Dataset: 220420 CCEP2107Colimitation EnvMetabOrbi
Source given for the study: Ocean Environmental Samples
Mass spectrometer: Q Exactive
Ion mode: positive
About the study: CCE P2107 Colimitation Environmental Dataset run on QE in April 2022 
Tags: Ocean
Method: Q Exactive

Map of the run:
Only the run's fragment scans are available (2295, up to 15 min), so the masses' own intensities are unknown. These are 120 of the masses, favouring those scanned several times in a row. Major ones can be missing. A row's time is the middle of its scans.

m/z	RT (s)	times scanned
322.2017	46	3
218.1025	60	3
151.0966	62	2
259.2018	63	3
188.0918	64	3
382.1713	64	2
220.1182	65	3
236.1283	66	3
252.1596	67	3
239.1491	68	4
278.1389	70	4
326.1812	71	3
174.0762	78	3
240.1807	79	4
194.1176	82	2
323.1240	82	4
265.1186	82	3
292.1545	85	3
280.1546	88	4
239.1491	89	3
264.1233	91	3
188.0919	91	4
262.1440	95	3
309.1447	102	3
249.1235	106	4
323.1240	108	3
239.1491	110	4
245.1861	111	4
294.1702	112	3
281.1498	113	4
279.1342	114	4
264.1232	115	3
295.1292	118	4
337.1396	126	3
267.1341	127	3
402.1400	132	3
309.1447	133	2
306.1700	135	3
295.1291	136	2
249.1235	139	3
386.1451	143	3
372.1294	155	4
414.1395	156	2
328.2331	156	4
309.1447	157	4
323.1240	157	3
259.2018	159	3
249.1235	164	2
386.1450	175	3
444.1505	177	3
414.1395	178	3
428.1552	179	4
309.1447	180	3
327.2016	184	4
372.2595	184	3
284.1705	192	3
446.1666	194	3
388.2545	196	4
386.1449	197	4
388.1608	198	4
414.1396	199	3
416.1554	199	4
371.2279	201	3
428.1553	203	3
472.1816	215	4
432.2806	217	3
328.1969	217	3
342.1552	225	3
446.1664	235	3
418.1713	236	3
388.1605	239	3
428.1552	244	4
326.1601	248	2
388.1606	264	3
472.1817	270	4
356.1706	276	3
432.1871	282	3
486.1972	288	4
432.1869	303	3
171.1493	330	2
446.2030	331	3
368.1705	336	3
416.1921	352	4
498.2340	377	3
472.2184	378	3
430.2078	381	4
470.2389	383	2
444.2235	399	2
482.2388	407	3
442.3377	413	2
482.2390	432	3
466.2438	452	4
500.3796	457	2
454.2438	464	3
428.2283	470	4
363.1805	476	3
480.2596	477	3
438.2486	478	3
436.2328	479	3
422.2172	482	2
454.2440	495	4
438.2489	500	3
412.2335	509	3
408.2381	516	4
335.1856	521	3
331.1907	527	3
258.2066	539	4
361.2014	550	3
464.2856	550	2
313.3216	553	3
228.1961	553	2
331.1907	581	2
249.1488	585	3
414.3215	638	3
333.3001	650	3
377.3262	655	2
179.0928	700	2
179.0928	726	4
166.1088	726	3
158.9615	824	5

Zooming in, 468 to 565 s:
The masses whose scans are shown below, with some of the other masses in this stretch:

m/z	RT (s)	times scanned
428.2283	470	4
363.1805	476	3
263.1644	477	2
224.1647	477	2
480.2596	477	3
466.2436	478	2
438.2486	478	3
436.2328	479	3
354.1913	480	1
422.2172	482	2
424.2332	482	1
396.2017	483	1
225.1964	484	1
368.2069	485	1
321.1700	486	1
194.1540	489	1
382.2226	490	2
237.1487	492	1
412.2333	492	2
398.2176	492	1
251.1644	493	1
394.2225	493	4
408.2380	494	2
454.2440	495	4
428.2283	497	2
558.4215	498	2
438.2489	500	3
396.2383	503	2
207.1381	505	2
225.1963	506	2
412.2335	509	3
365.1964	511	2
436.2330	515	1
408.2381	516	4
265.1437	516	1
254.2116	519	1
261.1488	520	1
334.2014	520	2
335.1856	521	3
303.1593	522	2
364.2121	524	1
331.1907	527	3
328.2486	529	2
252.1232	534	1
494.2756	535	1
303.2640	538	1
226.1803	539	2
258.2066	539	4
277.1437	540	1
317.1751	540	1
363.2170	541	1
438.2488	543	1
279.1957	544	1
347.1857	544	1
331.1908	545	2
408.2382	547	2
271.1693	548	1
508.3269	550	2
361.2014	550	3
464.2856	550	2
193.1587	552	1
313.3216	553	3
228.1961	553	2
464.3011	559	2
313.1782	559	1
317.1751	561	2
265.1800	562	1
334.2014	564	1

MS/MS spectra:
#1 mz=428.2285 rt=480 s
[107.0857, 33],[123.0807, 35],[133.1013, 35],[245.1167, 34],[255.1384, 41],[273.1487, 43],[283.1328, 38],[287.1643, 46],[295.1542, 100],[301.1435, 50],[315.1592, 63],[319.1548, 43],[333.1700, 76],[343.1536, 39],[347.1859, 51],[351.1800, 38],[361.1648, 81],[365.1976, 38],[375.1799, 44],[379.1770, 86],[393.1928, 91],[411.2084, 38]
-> C21H34NO8+; most likely C21H30O8 as [M+NH4]+. No structure assigned.
Fragment ions: 107.0857 C8H11+; 123.0807 C8H11O+; 133.1013 C10H13+; 283.1328 C18H19O3+; 287.1643 C18H23O3+; 295.1542 C16H23O5+; 301.1435 C18H21O4+; 315.1592 C19H23O4+; 319.1548 C18H23O5+; 333.1700 C19H25O5+; 343.1536 C20H23O5+; 347.1859 C20H27O5+; 351.1800 C19H27O6+; 361.1648 C20H25O6+; 375.1799 C21H27O6+

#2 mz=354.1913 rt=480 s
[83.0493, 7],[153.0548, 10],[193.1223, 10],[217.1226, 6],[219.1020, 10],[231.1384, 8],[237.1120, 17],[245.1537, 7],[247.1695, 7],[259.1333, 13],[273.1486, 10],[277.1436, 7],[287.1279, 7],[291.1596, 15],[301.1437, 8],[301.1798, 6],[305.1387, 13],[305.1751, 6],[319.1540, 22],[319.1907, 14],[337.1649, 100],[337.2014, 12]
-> C18H28NO6+; most likely C18H24O6 as [M+NH4]+. No structure assigned.
Fragment ions: 83.0493 C5H7O+; 153.0548 C8H9O3+; 193.1223 C12H17O2+; 217.1226 C14H17O2+; 219.1020 C13H15O3+; 231.1384 C15H19O2+; 237.1120 C13H17O4+; 245.1537 C16H21O2+; 247.1695 C16H23O2+; 259.1333 C16H19O3+; 273.1486 C17H21O3+; 277.1436 C16H21O4+; 287.1279 C17H19O4+; 291.1596 C17H23O4+; 301.1437 C18H21O4+; 305.1387 C17H21O5+; 319.1540 C18H23O5+; 337.1649 C18H25O6+

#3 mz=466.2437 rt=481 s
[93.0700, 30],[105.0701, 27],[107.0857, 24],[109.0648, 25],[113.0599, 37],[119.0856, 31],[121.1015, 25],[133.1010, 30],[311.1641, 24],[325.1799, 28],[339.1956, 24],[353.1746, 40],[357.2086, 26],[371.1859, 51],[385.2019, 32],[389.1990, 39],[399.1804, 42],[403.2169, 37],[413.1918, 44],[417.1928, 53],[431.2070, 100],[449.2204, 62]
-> C24H36NO8+; most likely C24H32O8 as [M+NH4]+. No structure assigned.
Fragment ions: 93.0700 C7H9+; 105.0701 C8H9+; 107.0857 C8H11+; 109.0648 C7H9O+; 113.0599 C6H9O2+; 119.0856 C9H11+; 121.1015 C9H13+; 133.1010 C10H13+; 325.1799 C21H25O3+; 339.1956 C22H27O3+; 353.1746 C22H25O4+; 371.1859 C22H27O5+; 385.2019 C23H29O5+; 399.1804 C23H27O6+; 431.2070 C24H31O7+

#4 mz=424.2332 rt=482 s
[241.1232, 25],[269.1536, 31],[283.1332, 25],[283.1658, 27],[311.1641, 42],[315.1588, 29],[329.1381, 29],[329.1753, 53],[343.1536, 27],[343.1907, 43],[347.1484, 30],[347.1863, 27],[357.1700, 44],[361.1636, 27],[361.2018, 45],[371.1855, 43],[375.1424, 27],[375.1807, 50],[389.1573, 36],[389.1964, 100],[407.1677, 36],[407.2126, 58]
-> C22H34NO7+; most likely C22H30O7 as [M+NH4]+. No structure assigned.
Fragment ions: 311.1641 C20H23O3+; 315.1588 C19H23O4+; 329.1381 C19H21O5+; 329.1753 C20H25O4+; 343.1536 C20H23O5+; 343.1907 C21H27O4+; 347.1484 C19H23O6+; 347.1863 C20H27O5+; 357.1700 C21H25O5+; 361.2018 C21H29O5+; 371.1855 C22H27O5+; 375.1807 C21H27O6+; 389.1964 C22H29O6+

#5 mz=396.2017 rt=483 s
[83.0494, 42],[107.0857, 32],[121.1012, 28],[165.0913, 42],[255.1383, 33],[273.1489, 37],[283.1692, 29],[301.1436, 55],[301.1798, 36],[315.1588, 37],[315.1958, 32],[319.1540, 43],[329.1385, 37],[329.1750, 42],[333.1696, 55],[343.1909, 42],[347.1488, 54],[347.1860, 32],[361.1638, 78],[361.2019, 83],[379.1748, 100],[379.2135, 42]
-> C20H30NO7+; most likely C20H26O7 as [M+NH4]+. No structure assigned.
Fragment ions: 83.0494 C5H7O+; 107.0857 C8H11+; 121.1012 C9H13+; 165.0913 C10H13O2+; 255.1383 C17H19O2+; 273.1489 C17H21O3+; 283.1692 C19H23O2+; 301.1436 C18H21O4+; 301.1798 C19H25O3+; 315.1588 C19H23O4+; 319.1540 C18H23O5+; 329.1385 C19H21O5+; 333.1696 C19H25O5+; 347.1488 C19H23O6+; 379.1748 C20H27O7+

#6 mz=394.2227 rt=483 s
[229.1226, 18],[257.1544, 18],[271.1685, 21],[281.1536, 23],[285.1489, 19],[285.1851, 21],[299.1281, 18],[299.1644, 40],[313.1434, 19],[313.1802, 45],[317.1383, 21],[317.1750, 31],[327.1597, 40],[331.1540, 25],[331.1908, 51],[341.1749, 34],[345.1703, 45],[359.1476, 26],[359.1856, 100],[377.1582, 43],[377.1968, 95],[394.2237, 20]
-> C21H32NO6+; most likely C21H28O6 as [M+NH4]+. No structure assigned.
Fragment ions: 229.1226 C15H17O2+; 257.1544 C17H21O2+; 281.1536 C19H21O2+; 285.1489 C18H21O3+; 285.1851 C19H25O2+; 299.1281 C18H19O4+; 299.1644 C19H23O3+; 313.1434 C19H21O4+; 313.1802 C20H25O3+; 317.1383 C18H21O5+; 317.1750 C19H25O4+; 327.1597 C20H23O4+; 331.1540 C19H23O5+; 331.1908 C20H27O4+; 341.1749 C21H25O4+; 345.1703 C20H25O5+; 359.1856 C21H27O5+; 377.1968 C21H29O6+; 394.2237 precursor

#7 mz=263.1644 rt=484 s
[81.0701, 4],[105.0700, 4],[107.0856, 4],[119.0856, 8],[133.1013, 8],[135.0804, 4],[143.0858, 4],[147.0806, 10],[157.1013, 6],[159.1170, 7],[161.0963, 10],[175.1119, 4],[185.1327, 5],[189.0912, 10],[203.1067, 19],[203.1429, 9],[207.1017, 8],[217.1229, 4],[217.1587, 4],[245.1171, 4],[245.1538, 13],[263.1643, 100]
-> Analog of Damsin (C=C1C(=O)OC2C1CCC(C)C1CCC(=O)C12C); mass difference +14.0157, +CH2. So [M+H]+ of C16H22O3. The scaffold is a hypothesis.
Fragment ions: 81.0701 C6H9+; 105.0700 C8H9+; 107.0856 C8H11+; 119.0856 C9H11+; 133.1013 C10H13+; 135.0804 C9H11O+; 143.0858 C11H11+; 147.0806 C10H11O+; 157.1013 C12H13+; 159.1170 C12H15+; 161.0963 C11H13O+; 175.1119 C12H15O+; 185.1327 C14H17+; 189.0912 C12H13O2+; 203.1067 C13H15O2+; 203.1429 C14H19O+; 217.1587 C15H21O+; 245.1538 C16H21O2+; 263.1643 precursor

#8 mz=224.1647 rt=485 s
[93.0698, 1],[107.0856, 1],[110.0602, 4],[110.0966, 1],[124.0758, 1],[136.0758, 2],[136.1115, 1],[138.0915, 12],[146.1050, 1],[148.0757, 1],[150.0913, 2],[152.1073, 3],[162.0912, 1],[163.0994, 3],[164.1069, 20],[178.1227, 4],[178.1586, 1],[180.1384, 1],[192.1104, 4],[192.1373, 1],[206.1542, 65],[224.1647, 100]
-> C13H22NO2+; most likely C13H21NO2 as [M+H]+. No structure assigned.
Fragment ions: 110.0602 C6H8NO+; 138.0915 C8H12NO+; 152.1073 C9H14NO+; 164.1069 C10H14NO+; 178.1227 C11H16NO+; 206.1542 C13H20NO+; 224.1647 precursor

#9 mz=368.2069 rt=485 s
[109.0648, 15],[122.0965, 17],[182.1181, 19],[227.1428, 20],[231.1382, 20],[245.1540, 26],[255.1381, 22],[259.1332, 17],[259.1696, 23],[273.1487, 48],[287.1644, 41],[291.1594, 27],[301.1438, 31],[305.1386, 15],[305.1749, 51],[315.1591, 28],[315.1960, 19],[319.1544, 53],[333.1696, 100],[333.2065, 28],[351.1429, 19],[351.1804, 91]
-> The ion is C19H30NO6+.
Fragment ions: 109.0648 C7H9O+; 182.1181 C10H16NO2+; 227.1428 C16H19O+; 231.1382 C15H19O2+; 245.1540 C16H21O2+; 255.1381 C17H19O2+; 259.1332 C16H19O3+; 259.1696 C17H23O2+; 273.1487 C17H21O3+; 287.1644 C18H23O3+; 291.1594 C17H23O4+; 301.1438 C18H21O4+; 305.1386 C17H21O5+; 305.1749 C18H25O4+; 315.1591 C19H23O4+; 319.1544 C18H23O5+; 333.1696 C19H25O5+; 351.1804 C19H27O6+

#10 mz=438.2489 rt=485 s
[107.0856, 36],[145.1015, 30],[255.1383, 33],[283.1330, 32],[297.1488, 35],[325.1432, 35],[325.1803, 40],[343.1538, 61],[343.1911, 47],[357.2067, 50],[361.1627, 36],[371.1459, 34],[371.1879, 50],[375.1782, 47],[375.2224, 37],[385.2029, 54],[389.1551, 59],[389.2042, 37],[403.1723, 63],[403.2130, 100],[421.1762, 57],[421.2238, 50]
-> C23H36NO7+; most likely C23H32O7 as [M+NH4]+. No structure assigned.
Fragment ions: 107.0856 C8H11+; 145.1015 C11H13+; 325.1432 C20H21O4+; 325.1803 C21H25O3+; 343.1538 C20H23O5+; 343.1911 C21H27O4+; 357.2067 C22H29O4+; 403.2130 C23H31O6+

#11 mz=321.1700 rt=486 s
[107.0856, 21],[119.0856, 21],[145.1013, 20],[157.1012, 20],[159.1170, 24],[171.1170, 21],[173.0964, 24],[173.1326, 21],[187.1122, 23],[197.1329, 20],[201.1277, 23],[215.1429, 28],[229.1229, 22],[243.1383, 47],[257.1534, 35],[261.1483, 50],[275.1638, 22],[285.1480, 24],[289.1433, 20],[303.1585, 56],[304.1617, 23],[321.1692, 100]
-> The ion is C18H25O5+.
Fragment ions: 107.0856 C8H11+; 119.0856 C9H11+; 145.1013 C11H13+; 157.1012 C12H13+; 159.1170 C12H15+; 171.1170 C13H15+; 173.0964 C12H13O+; 173.1326 C13H17+; 187.1122 C13H15O+; 197.1329 C15H17+; 201.1277 C14H17O+; 215.1429 C15H19O+; 229.1229 C15H17O2+; 243.1383 C16H19O2+; 257.1534 C17H21O2+; 261.1483 C16H21O3+; 275.1638 C17H23O3+; 285.1480 C18H21O3+; 289.1433 C17H21O4+; 303.1585 C18H23O4+; 321.1692 precursor

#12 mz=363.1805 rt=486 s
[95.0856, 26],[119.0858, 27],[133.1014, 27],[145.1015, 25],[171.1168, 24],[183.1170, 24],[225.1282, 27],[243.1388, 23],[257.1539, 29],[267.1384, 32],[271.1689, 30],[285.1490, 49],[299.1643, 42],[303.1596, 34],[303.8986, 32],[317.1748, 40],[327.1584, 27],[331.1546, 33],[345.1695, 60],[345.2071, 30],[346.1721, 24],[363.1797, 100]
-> The ion is C20H27O6+.
Fragment ions: 95.0856 C7H11+; 119.0858 C9H11+; 133.1014 C10H13+; 145.1015 C11H13+; 171.1168 C13H15+; 183.1170 C14H15+; 225.1282 C16H17O+; 243.1388 C16H19O2+; 257.1539 C17H21O2+; 267.1384 C18H19O2+; 271.1689 C18H23O2+; 285.1490 C18H21O3+; 299.1643 C19H23O3+; 303.1596 C18H23O4+; 317.1748 C19H25O4+; 331.1546 C19H23O5+; 345.1695 C20H25O5+; 363.1797 precursor

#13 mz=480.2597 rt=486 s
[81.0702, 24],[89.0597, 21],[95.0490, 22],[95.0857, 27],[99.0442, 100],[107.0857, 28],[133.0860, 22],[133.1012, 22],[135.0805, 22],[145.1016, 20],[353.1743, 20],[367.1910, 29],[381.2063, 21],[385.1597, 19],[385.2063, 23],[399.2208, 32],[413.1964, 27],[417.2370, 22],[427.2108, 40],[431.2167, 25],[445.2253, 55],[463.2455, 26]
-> The ion is C25H38NO8+.
Fragment ions: 81.0702 C6H9+; 89.0597 C4H9O2+; 95.0490 C6H7O+; 95.0857 C7H11+; 99.0442 C5H7O2+; 107.0857 C8H11+; 133.0860 C6H13O3+; 133.1012 C10H13+; 135.0805 C9H11O+; 145.1016 C11H13+; 353.1743 C22H25O4+; 367.1910 C23H27O4+; 381.2063 C24H29O4+; 413.1964 C24H29O6+; 417.2370 C20H35NO8+•; 427.2108 C25H31O6+

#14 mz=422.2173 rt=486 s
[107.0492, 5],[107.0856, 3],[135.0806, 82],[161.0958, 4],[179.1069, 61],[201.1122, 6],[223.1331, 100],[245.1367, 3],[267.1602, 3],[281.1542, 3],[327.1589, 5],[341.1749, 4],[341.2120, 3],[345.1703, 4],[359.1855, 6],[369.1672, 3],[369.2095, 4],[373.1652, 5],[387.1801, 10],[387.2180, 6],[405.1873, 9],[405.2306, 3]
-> C22H32NO7+; most likely C22H28O7 as [M+NH4]+. No structure assigned.
Fragment ions: 107.0492 C7H7O+; 135.0806 C9H11O+; 179.1069 C11H15O2+; 201.1122 C10H17O4+; 223.1331 C13H19O3+; 327.1589 C20H23O4+; 341.1749 C21H25O4+; 359.1855 C21H27O5+; 373.1652 C21H25O6+; 387.1801 C22H27O6+

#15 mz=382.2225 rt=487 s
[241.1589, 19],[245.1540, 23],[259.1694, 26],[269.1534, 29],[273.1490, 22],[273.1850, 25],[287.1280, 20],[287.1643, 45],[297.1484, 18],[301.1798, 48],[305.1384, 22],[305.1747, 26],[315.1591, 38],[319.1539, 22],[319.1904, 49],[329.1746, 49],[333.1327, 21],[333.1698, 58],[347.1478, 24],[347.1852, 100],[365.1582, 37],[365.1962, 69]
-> C20H32NO6+; most likely C20H28O6 as [M+NH4]+. No structure assigned.
Fragment ions: 241.1589 C17H21O+; 245.1540 C16H21O2+; 259.1694 C17H23O2+; 269.1534 C18H21O2+; 273.1490 C17H21O3+; 273.1850 C18H25O2+; 287.1280 C17H19O4+; 287.1643 C18H23O3+; 297.1484 C19H21O3+; 301.1798 C19H25O3+; 305.1384 C17H21O5+; 305.1747 C18H25O4+; 315.1591 C19H23O4+; 319.1539 C18H23O5+; 319.1904 C19H27O4+; 329.1746 C20H25O4+; 333.1698 C19H25O5+; 347.1852 C20H27O5+; 365.1962 C20H29O6+

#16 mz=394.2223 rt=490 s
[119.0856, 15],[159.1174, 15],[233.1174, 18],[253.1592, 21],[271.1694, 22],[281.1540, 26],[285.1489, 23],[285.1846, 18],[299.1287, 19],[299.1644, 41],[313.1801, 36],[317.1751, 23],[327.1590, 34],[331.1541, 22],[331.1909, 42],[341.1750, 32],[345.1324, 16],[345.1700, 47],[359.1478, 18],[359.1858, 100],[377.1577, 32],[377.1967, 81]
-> C21H32NO6+; most likely C21H28O6 as [M+NH4]+. No structure assigned.
Fragment ions: 119.0856 C9H11+; 159.1174 C12H15+; 233.1174 C14H17O3+; 253.1592 C18H21O+; 271.1694 C18H23O2+; 281.1540 C19H21O2+; 285.1489 C18H21O3+; 285.1846 C19H25O2+; 299.1287 C18H19O4+; 299.1644 C19H23O3+; 313.1801 C20H25O3+; 317.1751 C19H25O4+; 327.1590 C20H23O4+; 331.1541 C19H23O5+; 331.1909 C20H27O4+; 341.1750 C21H25O4+; 345.1700 C20H25O5+; 359.1858 C21H27O5+; 377.1967 C21H29O6+

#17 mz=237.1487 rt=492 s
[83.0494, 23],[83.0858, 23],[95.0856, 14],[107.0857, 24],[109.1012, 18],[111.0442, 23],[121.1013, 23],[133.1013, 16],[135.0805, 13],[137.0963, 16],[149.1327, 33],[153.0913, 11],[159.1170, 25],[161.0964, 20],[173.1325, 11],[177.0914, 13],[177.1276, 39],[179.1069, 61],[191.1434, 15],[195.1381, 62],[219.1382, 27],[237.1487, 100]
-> C14H21O3+; most likely C14H20O3 as [M+H]+. No structure assigned.
Fragment ions: 83.0494 C5H7O+; 83.0858 C6H11+; 95.0856 C7H11+; 107.0857 C8H11+; 109.1012 C8H13+; 111.0442 C6H7O2+; 121.1013 C9H13+; 133.1013 C10H13+; 135.0805 C9H11O+; 137.0963 C9H13O+; 149.1327 C11H17+; 153.0913 C9H13O2+; 159.1170 C12H15+; 161.0964 C11H13O+; 173.1325 C13H17+; 177.0914 C11H13O2+; 177.1276 C12H17O+; 179.1069 C11H15O2+; 191.1434 C13H19O+; 195.1381 C12H19O2+; 219.1382 C14H19O2+; 237.1487 precursor

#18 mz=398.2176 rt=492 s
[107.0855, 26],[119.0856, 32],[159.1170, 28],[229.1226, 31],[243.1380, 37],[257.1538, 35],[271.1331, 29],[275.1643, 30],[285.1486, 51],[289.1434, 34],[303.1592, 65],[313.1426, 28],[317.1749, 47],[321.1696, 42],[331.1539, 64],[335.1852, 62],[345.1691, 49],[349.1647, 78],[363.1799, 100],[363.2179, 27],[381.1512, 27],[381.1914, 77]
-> C20H32NO7+; most likely C20H28O7 as [M+NH4]+. No structure assigned.
Fragment ions: 107.0855 C8H11+; 119.0856 C9H11+; 159.1170 C12H15+; 257.1538 C17H21O2+; 271.1331 C17H19O3+; 275.1643 C17H23O3+; 285.1486 C18H21O3+; 289.1434 C17H21O4+; 303.1592 C18H23O4+; 317.1749 C19H25O4+; 321.1696 C18H25O5+; 331.1539 C19H23O5+; 335.1852 C19H27O5+; 345.1691 C20H25O5+; 349.1647 C19H25O6+; 363.1799 C20H27O6+; 381.1914 C20H29O7+

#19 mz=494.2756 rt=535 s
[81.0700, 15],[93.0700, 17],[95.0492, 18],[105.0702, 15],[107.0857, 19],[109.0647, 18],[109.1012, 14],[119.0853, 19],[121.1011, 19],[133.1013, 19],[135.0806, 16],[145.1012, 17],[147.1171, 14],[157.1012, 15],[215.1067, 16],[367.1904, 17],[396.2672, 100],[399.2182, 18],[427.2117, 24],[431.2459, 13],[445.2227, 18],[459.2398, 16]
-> Mass differences fit H2O + NH3 to 459.2398. Formula candidates: C26H40NO8+, score 0.58. Assuming C26H40NO8+: assigned ions: 445.2227 C25H33O7+, 427.2117 C25H31O6+, 399.2182 C24H31O5+, 367.1904 C23H27O4+, 215.1067 C14H15O2+, 157.1012 C12H13+, 147.1171 C11H15+, 145.1012 C11H13+, 135.0806 C9H11O+, 133.1013 C10H13+, 121.1011 C9H13+, 119.0853 C9H11+, 109.1012 C8H13+, 109.0647 C7H9O+, 107.0857 C8H11+, 105.0702 C8H9+, 95.0492 C6H7O+, 93.0700 C7H9+, 81.0700 C6H9+.

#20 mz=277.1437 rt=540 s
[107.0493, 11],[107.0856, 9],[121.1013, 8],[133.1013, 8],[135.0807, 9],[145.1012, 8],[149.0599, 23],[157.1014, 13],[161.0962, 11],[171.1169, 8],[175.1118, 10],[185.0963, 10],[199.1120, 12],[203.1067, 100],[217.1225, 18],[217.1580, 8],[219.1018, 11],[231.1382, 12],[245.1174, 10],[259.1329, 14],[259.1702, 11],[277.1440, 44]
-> The ion is C16H21O4+.
Fragment ions: 107.0493 C7H7O+; 107.0856 C8H11+; 121.1013 C9H13+; 133.1013 C10H13+; 135.0807 C9H11O+; 145.1012 C11H13+; 149.0599 C9H9O2+; 157.1014 C12H13+; 161.0962 C11H13O+; 171.1169 C13H15+; 175.1118 C12H15O+; 185.0963 C13H13O+; 199.1120 C14H15O+; 203.1067 C13H15O2+; 217.1225 C14H17O2+; 219.1018 C13H15O3+; 231.1382 C15H19O2+; 245.1174 C15H17O3+; 259.1329 C16H19O3+; 277.1440 precursor

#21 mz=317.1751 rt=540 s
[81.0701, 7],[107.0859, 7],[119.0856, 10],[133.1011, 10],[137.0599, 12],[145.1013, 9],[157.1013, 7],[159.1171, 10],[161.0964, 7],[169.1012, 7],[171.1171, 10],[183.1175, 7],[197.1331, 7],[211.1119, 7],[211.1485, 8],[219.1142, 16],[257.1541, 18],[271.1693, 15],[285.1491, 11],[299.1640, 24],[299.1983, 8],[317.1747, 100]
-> The ion is C19H25O4+.
Fragment ions: 81.0701 C6H9+; 107.0859 C8H11+; 119.0856 C9H11+; 133.1011 C10H13+; 137.0599 C8H9O2+; 145.1013 C11H13+; 157.1013 C12H13+; 159.1171 C12H15+; 161.0964 C11H13O+; 169.1012 C13H13+; 171.1171 C13H15+; 183.1175 C14H15+; 197.1331 C15H17+; 211.1119 C15H15O+; 211.1485 C16H19+; 257.1541 C17H21O2+; 271.1693 C18H23O2+; 285.1491 C18H21O3+; 299.1640 C19H23O3+; 317.1747 precursor

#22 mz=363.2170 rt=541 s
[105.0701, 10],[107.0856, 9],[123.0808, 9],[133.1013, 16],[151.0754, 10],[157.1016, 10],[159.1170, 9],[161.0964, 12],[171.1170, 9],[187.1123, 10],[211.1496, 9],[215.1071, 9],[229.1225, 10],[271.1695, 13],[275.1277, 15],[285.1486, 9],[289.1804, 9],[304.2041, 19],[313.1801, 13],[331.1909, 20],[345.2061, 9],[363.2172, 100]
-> C21H31O5+; most likely C21H30O5 as [M+H]+. No structure assigned.
Fragment ions: 105.0701 C8H9+; 107.0856 C8H11+; 123.0808 C8H11O+; 133.1013 C10H13+; 151.0754 C9H11O2+; 157.1016 C12H13+; 159.1170 C12H15+; 161.0964 C11H13O+; 171.1170 C13H15+; 187.1123 C13H15O+; 215.1071 C14H15O2+; 229.1225 C15H17O2+; 271.1695 C18H23O2+; 275.1277 C16H19O4+; 285.1486 C18H21O3+; 289.1804 C18H25O3+; 304.2041 C19H28O3+•; 313.1801 C20H25O3+; 331.1909 C20H27O4+; 345.2061 C21H29O4+; 363.2172 precursor

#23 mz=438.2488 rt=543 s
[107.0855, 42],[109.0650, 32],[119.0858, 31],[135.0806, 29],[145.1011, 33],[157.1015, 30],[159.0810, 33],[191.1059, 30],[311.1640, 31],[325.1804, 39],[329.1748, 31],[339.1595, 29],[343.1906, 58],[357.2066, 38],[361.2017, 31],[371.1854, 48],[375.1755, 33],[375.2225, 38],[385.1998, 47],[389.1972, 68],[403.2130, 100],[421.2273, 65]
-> C23H36NO7+; most likely C23H32O7 as [M+NH4]+. No structure assigned.
Fragment ions: 107.0855 C8H11+; 109.0650 C7H9O+; 119.0858 C9H11+; 135.0806 C9H11O+; 145.1011 C11H13+; 157.1015 C12H13+; 159.0810 C11H11O+; 191.1059 C12H15O2+; 311.1640 C20H23O3+; 325.1804 C21H25O3+; 329.1748 C20H25O4+; 339.1595 C21H23O4+; 343.1906 C21H27O4+; 357.2066 C22H29O4+; 361.2017 C21H29O5+; 371.1854 C22H27O5+; 389.1972 C22H29O6+; 403.2130 C23H31O6+

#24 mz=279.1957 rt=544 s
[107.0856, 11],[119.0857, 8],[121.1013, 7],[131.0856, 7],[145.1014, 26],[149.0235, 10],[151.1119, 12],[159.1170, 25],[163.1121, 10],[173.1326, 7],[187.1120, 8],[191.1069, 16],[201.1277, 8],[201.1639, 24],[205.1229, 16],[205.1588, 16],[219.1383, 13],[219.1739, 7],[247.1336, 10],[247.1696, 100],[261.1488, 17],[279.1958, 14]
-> The ion is C17H27O3+.
Fragment ions: 107.0856 C8H11+; 119.0857 C9H11+; 121.1013 C9H13+; 131.0856 C10H11+; 145.1014 C11H13+; 151.1119 C10H15O+; 159.1170 C12H15+; 163.1121 C11H15O+; 173.1326 C13H17+; 191.1069 C12H15O2+; 201.1277 C14H17O+; 201.1639 C15H21+; 205.1229 C13H17O2+; 205.1588 C14H21O+; 219.1383 C14H19O2+; 219.1739 C15H23O+; 247.1696 C16H23O2+; 279.1958 precursor

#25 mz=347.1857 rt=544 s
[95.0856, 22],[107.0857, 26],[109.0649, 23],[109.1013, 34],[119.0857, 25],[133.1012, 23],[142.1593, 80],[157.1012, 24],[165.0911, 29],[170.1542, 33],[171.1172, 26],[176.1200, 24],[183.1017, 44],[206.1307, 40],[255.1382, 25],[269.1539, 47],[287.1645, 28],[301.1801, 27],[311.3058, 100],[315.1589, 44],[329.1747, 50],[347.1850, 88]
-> C20H27O5+; most likely C20H26O5 as [M+H]+. No structure assigned.
Fragment ions: 95.0856 C7H11+; 107.0857 C8H11+; 109.0649 C7H9O+; 109.1013 C8H13+; 119.0857 C9H11+; 133.1012 C10H13+; 157.1012 C12H13+; 165.0911 C10H13O2+; 171.1172 C13H15+; 176.1200 C12H16O+•; 183.1017 C10H15O3+; 206.1307 C13H18O2+•; 255.1382 C17H19O2+; 269.1539 C18H21O2+; 287.1645 C18H23O3+; 301.1801 C19H25O3+; 315.1589 C19H23O4+; 329.1747 C20H25O4+; 347.1850 precursor

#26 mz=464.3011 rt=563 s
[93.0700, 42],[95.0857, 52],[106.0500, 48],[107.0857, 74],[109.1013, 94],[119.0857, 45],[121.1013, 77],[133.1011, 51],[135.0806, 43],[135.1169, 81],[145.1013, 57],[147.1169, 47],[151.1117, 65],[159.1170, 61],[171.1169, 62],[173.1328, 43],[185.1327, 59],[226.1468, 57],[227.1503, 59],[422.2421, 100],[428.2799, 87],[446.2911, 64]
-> The ion is C26H42NO6+.
Fragment ions: 93.0700 C7H9+; 95.0857 C7H11+; 106.0500 C3H8NO3+; 107.0857 C8H11+; 109.1013 C8H13+; 119.0857 C9H11+; 121.1013 C9H13+; 133.1011 C10H13+; 135.0806 C9H11O+; 135.1169 C10H15+; 145.1013 C11H13+; 147.1169 C11H15+; 151.1117 C10H15O+; 159.1170 C12H15+; 171.1169 C13H15+; 173.1328 C13H17+; 185.1327 C14H17+; 428.2799 C26H38NO4+; 446.2911 C26H40NO5+

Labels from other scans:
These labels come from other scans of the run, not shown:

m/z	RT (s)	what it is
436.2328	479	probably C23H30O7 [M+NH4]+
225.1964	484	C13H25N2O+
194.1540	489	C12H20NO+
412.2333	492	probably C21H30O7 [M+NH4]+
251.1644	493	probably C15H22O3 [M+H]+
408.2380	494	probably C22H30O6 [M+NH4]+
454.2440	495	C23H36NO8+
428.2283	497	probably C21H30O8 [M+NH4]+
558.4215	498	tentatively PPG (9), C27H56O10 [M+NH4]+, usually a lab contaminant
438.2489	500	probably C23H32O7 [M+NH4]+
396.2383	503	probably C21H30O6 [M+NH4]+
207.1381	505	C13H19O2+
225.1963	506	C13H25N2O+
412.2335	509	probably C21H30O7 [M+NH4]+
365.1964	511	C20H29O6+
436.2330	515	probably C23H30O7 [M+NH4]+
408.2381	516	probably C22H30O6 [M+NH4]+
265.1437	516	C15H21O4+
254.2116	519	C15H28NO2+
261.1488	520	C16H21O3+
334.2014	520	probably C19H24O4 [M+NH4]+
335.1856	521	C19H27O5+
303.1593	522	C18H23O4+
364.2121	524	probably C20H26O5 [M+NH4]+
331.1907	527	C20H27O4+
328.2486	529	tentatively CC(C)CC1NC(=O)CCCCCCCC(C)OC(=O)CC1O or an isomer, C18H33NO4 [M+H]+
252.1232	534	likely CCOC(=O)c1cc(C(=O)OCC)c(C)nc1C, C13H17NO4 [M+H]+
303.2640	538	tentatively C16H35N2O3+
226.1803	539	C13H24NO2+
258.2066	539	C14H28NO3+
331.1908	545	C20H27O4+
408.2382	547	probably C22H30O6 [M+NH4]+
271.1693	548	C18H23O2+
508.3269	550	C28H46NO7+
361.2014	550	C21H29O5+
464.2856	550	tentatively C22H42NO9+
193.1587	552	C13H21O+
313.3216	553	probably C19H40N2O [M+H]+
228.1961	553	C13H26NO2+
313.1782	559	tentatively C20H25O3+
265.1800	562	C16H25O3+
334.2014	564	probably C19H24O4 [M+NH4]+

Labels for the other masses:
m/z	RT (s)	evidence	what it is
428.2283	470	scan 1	probably C21H30O8 [M+NH4]+
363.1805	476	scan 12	C20H27O6+
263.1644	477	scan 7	probably C16H22O3 [M+H]+
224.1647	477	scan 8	probably C13H21NO2 [M+H]+
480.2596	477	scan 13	C25H38NO8+
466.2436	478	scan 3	probably C24H32O8 [M+NH4]+
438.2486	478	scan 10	probably C23H32O7 [M+NH4]+
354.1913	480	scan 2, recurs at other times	probably C18H24O6 [M+NH4]+ (perhaps background, or a peak's tail)
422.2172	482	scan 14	probably C22H28O7 [M+NH4]+
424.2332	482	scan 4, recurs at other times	probably C22H30O7 [M+NH4]+ (perhaps background, or a peak's tail)
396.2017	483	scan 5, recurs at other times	probably C20H26O7 [M+NH4]+ (perhaps background, or a peak's tail)
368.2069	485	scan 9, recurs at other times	C19H30NO6+ (perhaps background, or a peak's tail)
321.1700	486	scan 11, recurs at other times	C18H25O5+ (perhaps background, or a peak's tail)
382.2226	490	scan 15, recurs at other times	probably C20H28O6 [M+NH4]+ (perhaps background, or a peak's tail)
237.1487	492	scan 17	probably C14H20O3 [M+H]+
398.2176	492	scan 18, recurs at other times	probably C20H28O7 [M+NH4]+ (perhaps background, or a peak's tail)
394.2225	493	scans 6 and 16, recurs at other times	probably C21H28O6 [M+NH4]+ (perhaps background, or a peak's tail)
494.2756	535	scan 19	unlabelled
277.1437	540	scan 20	C16H21O4+
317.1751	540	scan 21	C19H25O4+
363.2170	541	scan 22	probably C21H30O5 [M+H]+
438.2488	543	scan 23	probably C23H32O7 [M+NH4]+
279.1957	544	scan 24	C17H27O3+
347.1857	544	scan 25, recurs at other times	probably C20H26O5 [M+H]+ (perhaps background, or a peak's tail)
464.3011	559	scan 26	C26H42NO6+
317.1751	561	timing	probably [M+H]+ of the molecule that gives 334.2014 (C19H24O4)

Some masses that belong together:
- At 564 s, 2 masses probably come from one molecule, C19H24O4: 334.2014 [M+NH4]+ and 317.1751 [M+H]+.